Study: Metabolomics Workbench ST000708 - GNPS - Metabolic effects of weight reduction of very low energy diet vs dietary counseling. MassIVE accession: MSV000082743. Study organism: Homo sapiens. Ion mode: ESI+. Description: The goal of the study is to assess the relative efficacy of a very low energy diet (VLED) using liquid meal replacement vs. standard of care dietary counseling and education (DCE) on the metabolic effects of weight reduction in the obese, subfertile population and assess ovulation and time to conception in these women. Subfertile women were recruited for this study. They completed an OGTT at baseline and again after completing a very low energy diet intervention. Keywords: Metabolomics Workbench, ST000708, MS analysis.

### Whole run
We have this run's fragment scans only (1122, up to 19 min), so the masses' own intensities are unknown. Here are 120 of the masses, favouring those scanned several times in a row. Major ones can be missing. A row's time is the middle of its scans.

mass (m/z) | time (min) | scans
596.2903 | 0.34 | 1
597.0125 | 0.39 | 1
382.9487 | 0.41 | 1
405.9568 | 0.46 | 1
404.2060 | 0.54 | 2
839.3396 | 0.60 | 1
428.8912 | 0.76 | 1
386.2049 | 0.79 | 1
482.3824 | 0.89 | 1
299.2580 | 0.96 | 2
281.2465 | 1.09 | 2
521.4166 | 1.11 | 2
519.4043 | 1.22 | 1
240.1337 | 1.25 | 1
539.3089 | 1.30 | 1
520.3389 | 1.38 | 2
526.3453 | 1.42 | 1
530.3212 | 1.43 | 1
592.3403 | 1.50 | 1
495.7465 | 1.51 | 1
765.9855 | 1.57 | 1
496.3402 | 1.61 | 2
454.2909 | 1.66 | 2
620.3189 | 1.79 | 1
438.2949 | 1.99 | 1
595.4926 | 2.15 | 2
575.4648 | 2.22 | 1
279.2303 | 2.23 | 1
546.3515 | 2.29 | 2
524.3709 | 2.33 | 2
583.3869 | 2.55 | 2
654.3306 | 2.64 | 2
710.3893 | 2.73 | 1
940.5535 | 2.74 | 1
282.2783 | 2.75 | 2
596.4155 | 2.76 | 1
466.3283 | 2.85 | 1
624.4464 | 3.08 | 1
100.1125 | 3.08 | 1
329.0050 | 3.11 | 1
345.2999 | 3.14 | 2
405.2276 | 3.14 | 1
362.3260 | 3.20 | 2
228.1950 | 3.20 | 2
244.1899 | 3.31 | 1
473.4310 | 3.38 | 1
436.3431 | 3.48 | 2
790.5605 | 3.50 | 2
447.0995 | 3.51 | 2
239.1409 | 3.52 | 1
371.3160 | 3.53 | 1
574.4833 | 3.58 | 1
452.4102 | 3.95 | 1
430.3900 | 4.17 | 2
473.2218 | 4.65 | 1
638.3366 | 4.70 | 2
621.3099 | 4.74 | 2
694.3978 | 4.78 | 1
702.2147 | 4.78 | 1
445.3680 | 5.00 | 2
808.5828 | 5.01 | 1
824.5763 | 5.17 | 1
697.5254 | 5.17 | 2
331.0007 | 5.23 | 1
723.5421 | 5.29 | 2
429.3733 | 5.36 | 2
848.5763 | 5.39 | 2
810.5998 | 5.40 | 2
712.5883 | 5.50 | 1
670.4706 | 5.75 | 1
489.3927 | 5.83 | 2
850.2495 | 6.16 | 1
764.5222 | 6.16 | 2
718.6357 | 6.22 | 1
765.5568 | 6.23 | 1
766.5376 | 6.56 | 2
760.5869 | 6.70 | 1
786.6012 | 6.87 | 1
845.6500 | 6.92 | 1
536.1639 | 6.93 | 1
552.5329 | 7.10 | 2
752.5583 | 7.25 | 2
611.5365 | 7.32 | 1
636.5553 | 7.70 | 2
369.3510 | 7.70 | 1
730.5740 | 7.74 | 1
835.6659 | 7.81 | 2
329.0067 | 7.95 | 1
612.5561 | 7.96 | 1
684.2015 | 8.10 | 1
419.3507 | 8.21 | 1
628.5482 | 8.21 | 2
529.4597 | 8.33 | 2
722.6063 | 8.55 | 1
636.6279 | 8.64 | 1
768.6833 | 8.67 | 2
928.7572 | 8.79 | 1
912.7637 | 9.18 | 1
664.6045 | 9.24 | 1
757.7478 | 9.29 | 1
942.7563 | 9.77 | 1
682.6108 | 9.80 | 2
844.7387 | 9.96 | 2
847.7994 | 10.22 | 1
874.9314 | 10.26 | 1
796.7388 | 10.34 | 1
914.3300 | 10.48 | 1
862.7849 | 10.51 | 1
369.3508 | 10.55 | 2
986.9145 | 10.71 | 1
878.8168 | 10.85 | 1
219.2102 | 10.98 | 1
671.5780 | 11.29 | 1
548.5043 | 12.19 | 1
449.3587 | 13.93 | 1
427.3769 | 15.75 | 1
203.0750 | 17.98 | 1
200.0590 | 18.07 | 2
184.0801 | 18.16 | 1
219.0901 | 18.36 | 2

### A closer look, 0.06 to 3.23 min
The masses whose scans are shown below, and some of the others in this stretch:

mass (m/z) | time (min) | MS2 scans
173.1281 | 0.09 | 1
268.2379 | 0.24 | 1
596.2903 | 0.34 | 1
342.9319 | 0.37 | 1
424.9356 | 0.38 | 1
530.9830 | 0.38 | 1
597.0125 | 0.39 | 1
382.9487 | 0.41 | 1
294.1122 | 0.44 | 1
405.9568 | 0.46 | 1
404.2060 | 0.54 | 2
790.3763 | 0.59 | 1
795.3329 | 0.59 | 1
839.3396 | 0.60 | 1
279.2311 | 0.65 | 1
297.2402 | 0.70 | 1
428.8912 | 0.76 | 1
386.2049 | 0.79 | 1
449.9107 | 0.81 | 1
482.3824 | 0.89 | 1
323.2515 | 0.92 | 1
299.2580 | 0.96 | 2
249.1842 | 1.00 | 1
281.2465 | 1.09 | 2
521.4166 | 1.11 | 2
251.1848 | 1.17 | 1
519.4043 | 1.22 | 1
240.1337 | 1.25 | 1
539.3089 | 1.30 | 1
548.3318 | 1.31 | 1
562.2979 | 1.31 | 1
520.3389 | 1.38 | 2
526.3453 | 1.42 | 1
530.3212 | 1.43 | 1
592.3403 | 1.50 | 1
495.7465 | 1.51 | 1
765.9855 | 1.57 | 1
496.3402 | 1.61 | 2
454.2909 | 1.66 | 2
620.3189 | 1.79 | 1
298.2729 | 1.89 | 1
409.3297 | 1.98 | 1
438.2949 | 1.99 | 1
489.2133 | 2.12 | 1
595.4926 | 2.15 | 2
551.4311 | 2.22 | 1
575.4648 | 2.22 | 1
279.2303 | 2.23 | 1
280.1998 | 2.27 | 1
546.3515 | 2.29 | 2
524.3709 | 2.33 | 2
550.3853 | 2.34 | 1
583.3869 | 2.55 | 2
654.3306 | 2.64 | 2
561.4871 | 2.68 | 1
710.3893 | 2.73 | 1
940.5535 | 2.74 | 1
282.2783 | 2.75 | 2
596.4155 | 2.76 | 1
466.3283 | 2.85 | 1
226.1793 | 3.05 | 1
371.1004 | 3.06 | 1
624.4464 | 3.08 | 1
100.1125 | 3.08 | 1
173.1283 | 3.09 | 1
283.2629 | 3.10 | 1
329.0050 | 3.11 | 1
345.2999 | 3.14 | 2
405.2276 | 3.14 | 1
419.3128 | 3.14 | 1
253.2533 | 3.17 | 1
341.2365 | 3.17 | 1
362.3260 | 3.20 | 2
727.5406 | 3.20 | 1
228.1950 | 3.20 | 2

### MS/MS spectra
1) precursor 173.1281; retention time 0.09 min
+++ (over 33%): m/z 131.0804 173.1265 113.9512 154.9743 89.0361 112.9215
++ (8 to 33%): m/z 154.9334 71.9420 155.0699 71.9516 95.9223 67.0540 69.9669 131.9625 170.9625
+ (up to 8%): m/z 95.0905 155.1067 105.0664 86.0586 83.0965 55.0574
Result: Mass differences fit C3H6 to 131.0804. Small ions: 131.0804 C5H11N2O2+, 67.0540 C5H7+.

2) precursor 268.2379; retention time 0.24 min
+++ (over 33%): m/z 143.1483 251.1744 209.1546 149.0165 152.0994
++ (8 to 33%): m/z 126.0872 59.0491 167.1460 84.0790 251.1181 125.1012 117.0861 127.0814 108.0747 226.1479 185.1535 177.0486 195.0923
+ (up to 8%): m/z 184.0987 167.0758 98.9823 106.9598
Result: Small ions: 59.0491 C3H7O+.

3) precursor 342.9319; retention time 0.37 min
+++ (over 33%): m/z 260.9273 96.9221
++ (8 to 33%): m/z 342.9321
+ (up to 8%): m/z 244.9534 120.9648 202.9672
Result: Reads as inorganic or metal-containing ion. Estimated probability 0.80.

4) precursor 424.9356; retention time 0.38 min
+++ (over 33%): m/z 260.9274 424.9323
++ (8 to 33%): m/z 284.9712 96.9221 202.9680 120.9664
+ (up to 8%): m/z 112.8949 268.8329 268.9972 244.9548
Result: Reads as inorganic or metal-containing ion. Estimated probability 0.80.

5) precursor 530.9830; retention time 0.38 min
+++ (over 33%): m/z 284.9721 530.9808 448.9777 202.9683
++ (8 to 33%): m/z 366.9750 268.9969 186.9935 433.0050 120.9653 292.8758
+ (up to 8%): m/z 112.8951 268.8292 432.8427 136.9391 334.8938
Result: Reads as inorganic or metal-containing ion. Estimated probability 0.80.

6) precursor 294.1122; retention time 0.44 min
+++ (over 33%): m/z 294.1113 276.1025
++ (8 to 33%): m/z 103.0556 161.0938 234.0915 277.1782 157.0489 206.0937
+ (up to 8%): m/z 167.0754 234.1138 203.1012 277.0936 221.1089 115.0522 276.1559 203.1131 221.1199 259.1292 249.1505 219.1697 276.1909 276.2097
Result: The ion is C18H16NO3+. A better scan would help confirm this.

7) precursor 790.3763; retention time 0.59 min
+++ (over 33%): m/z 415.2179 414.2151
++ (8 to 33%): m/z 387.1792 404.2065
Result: Best ion formula, uncertain: C44H56NO12+. This ion alone may not settle the call. Estimated probability 0.70.
Peaks:
415.2179 = C17H35O11+
404.2065 = C22H30NO6+
387.1792 = C22H27O6+

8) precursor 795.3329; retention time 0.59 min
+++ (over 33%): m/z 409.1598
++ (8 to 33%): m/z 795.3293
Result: Best ion formula, uncertain: C44H52NaO12+. A better scan would help confirm this. Estimated probability 0.89.

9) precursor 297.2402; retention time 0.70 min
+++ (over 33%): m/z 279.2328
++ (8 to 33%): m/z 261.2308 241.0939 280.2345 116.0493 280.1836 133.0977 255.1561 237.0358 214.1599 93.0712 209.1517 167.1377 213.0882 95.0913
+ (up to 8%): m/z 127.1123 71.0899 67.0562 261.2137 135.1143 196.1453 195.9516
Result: Best ion formula, uncertain: C18H33O3+. A better scan would help confirm this.

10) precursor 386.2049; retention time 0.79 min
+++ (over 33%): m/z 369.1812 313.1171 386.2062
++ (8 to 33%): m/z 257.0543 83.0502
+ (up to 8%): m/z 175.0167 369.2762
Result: Small ions: 83.0502 C5H7O+. Candidate ion formulas, none certain: C21H28N3O4+, score 0.47.

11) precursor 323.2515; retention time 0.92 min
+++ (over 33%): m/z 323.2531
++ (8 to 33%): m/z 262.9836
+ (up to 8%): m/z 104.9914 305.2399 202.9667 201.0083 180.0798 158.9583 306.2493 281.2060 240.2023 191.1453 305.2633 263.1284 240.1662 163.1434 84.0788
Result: Mass differences fit H2O to 305.2399. Small ions: 163.1434 C7H19N2O2+.

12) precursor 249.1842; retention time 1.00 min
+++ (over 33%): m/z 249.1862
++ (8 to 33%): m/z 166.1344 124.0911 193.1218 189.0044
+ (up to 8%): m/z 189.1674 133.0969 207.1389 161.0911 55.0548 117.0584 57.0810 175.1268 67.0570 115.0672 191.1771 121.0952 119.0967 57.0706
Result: Best ion formula, uncertain: C16H25O2+. The call may need more than this one scan.

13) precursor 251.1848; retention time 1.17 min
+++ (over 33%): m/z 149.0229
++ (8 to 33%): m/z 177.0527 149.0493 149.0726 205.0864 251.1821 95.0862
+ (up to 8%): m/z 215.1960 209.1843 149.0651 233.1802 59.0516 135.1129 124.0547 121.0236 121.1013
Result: Best ion formula, uncertain: C12H27O5+. The call may need more than this one scan. Some main peaks are unassigned, so the spectrum may be mixed.

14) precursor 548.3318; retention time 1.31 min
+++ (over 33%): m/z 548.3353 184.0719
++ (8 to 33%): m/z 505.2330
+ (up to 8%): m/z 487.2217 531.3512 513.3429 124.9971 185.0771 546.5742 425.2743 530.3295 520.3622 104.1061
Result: Best ion formula, uncertain: C27H51NO8P+. Estimated probability 0.82.
Peaks:
548.3353 = C27H51NO8P+ (precursor)
184.0719 = C5H15NO4P+

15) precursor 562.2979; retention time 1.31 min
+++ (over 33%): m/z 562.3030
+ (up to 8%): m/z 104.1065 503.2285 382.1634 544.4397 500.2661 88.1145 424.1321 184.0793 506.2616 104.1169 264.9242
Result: Small ions: 104.1169 C4H14N3+, 104.1065 C5H14NO+.

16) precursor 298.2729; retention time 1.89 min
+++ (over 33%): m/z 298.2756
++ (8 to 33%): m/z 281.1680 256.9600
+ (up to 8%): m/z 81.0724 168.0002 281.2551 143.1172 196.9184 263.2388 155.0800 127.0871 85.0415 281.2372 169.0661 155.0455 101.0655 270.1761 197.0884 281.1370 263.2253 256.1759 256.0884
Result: Best ion formula, uncertain: C18H36NO2+.

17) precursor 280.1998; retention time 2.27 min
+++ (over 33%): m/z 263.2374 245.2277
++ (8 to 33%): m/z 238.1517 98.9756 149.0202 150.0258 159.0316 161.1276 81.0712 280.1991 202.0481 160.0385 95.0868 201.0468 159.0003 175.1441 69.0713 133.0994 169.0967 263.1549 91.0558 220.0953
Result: Mass differences fit C3H6 to 238.1517.

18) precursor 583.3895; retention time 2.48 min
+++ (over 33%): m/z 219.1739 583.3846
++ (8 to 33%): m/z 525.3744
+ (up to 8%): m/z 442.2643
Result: Best ion formula, uncertain: C33H51N4O5+. Estimated probability 0.57.
Ranked candidates for C33H47N3O5 [M+NH4]+:
CC(C)(C)c1cc(Cn2c(=O)[nH]c(=O)n(Cc3cc(C(C)(C)C)c(O)c(C(C)(C)C)c3)c2=O)cc(C(C)(C)C)c1O 46%
other 54%
Peaks:
583.3846 = C33H51N4O5+ (precursor)
219.1739 = C15H23O+

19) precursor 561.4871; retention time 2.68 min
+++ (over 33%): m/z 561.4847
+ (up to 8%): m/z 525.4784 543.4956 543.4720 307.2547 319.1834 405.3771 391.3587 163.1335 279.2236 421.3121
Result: Best ion formula, uncertain: C36H65O4+.

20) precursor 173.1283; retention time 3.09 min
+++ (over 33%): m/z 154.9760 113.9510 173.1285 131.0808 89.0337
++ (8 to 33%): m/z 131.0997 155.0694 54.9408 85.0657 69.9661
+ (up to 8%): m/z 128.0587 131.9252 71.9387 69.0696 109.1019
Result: Best ion formula, uncertain: C8H17N2O2+. Some main peaks are unassigned, so the spectrum may be mixed.

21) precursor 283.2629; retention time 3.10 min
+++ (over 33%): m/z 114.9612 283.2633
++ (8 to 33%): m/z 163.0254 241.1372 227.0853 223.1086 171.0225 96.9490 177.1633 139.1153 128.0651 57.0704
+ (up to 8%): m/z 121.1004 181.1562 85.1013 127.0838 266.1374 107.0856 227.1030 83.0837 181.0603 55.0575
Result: Best ion formula, uncertain: C18H35O2+.

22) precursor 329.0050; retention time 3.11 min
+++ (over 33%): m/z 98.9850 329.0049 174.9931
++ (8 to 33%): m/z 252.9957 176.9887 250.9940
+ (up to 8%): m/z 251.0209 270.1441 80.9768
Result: Candidate ion formulas, none certain: C12H10O9P+, score 0.73. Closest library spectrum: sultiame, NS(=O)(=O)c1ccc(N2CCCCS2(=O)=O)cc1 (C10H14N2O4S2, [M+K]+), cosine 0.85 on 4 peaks; too weak to name it.

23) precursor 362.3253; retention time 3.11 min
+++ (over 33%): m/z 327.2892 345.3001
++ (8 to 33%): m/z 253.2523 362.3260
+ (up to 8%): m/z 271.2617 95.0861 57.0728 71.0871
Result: Probably MG 17:0, C20H40O4, as [M+NH4]+. Estimated probability 0.83.
Peaks:
362.3260 = C20H44NO4+ (precursor)
345.3001 = C20H41O4+ (loss of NH3)
327.2892 = C20H39O3+ (loss of H2O + NH3)
271.2617 = C17H35O2+ (loss of C3H9NO2)
253.2523 = C17H33O+
95.0861 = C7H11+

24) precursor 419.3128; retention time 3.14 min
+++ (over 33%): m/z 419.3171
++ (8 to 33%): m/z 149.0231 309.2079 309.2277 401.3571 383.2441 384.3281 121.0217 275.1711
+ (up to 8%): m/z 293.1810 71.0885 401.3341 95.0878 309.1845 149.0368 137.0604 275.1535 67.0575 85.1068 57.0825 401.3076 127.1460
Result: Best ion formula, uncertain: C26H43O4+. A better scan would help confirm this.

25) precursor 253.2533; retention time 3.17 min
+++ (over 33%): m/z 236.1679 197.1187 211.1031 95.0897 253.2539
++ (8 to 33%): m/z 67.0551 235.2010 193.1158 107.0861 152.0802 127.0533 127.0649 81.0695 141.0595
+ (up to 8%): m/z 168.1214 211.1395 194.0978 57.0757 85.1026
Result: Best ion formula, uncertain: C17H33O+. A better scan would help confirm this.

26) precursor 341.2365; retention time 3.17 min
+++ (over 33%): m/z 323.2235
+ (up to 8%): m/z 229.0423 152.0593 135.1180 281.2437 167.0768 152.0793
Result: Probably not a sample metabolite as such: calcium adduct ion, CaC18H37O3+. Estimated probability 0.53.

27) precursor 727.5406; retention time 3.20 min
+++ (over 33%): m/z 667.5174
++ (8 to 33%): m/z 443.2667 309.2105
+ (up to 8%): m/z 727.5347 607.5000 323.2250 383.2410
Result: Mass differences fit C2H4O2 to 667.5174. Candidate ion formulas, none certain: C38H81O8P2+, score 0.15.

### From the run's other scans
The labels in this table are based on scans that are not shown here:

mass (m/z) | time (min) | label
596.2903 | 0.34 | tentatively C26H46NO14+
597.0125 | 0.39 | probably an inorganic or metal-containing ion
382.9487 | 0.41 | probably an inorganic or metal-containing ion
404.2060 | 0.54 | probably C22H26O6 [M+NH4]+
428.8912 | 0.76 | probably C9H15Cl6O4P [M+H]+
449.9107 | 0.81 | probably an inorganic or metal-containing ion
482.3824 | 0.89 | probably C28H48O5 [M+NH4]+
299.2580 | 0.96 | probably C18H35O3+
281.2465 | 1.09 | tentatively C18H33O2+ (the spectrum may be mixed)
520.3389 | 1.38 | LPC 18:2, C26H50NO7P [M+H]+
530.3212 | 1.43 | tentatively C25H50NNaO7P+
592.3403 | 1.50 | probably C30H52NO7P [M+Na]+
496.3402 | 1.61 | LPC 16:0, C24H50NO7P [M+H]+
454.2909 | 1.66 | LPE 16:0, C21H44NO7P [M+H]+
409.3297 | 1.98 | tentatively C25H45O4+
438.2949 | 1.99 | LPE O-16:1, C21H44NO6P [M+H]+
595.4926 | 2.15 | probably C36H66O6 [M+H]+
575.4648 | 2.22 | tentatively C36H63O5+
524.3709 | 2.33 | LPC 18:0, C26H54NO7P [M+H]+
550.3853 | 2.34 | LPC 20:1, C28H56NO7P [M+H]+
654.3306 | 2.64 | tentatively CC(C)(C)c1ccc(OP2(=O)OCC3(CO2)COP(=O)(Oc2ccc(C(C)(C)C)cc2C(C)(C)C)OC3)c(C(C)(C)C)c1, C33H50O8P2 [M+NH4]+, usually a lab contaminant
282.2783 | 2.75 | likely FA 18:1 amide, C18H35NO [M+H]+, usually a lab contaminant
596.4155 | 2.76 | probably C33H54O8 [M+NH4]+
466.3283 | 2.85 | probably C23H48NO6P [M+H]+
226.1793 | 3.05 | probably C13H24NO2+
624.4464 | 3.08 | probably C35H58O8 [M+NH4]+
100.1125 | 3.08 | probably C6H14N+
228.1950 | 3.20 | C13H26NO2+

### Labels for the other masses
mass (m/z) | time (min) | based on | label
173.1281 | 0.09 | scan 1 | unknown
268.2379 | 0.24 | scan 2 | unknown
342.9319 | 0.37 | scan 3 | probably an inorganic or metal-containing ion
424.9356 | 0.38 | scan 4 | probably an inorganic or metal-containing ion
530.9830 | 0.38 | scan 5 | probably an inorganic or metal-containing ion
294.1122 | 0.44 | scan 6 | probably C18H16NO3+
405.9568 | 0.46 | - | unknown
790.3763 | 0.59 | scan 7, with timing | probably [2M+NH4]+ of the molecule that gives 404.2060 (C22H26O6)
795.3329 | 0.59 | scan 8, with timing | probably [2M+Na]+ of the molecule that gives 404.2060 (C22H26O6)
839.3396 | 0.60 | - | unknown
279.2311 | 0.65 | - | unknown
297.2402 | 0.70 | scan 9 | tentatively C18H33O3+
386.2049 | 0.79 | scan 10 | unknown
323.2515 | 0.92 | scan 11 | unknown
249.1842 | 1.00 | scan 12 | tentatively C16H25O2+
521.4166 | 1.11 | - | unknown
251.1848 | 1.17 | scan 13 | tentatively C12H27O5+ (the spectrum may be mixed)
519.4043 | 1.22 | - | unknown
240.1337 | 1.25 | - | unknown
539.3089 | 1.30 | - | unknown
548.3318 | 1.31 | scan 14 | tentatively C27H51NO8P+
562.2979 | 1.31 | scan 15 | unknown
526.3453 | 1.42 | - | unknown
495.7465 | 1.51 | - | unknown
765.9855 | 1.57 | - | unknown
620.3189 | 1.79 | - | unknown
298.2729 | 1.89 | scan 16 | tentatively C18H36NO2+
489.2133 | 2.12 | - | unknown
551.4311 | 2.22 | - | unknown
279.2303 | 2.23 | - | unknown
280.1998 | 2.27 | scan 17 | unknown
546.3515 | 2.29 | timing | probably [M+Na]+ of the molecule that gives 524.3709 (LPC 18:0)
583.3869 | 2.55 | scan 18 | tentatively C33H51N4O5+
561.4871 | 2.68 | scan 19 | tentatively C36H65O4+
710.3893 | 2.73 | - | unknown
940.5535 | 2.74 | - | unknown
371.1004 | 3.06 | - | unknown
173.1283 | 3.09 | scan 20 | tentatively C8H17N2O2+ (the spectrum may be mixed)
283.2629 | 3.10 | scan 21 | tentatively C18H35O2+
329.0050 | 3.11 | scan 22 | unknown
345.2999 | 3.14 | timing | probably [M+H]+ of the molecule that gives 362.3260 (likely MG 17:0)
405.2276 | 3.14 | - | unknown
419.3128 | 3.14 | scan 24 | tentatively C26H43O4+
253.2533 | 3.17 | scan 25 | tentatively C17H33O+
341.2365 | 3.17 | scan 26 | probably a calcium adduct ion
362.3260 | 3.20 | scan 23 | likely MG 17:0, C20H40O4 [M+NH4]+
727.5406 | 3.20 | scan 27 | unknown

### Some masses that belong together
- At 0.54 min, 3 masses probably come from one molecule, C22H26O6: 404.2060 [M+NH4]+, 795.3329 [2M+Na]+ and 790.3763 [2M+NH4]+.
- At 2.33 min, 2 masses probably come from one molecule, LPC 18:0 (C26H54NO7P): 524.3709 [M+H]+ and 546.3515 [M+Na]+.
- At 3.20 min, 2 masses probably come from one molecule, likely MG 17:0 (C20H40O4): 362.3260 [M+NH4]+ and 345.2999 [M+H]+.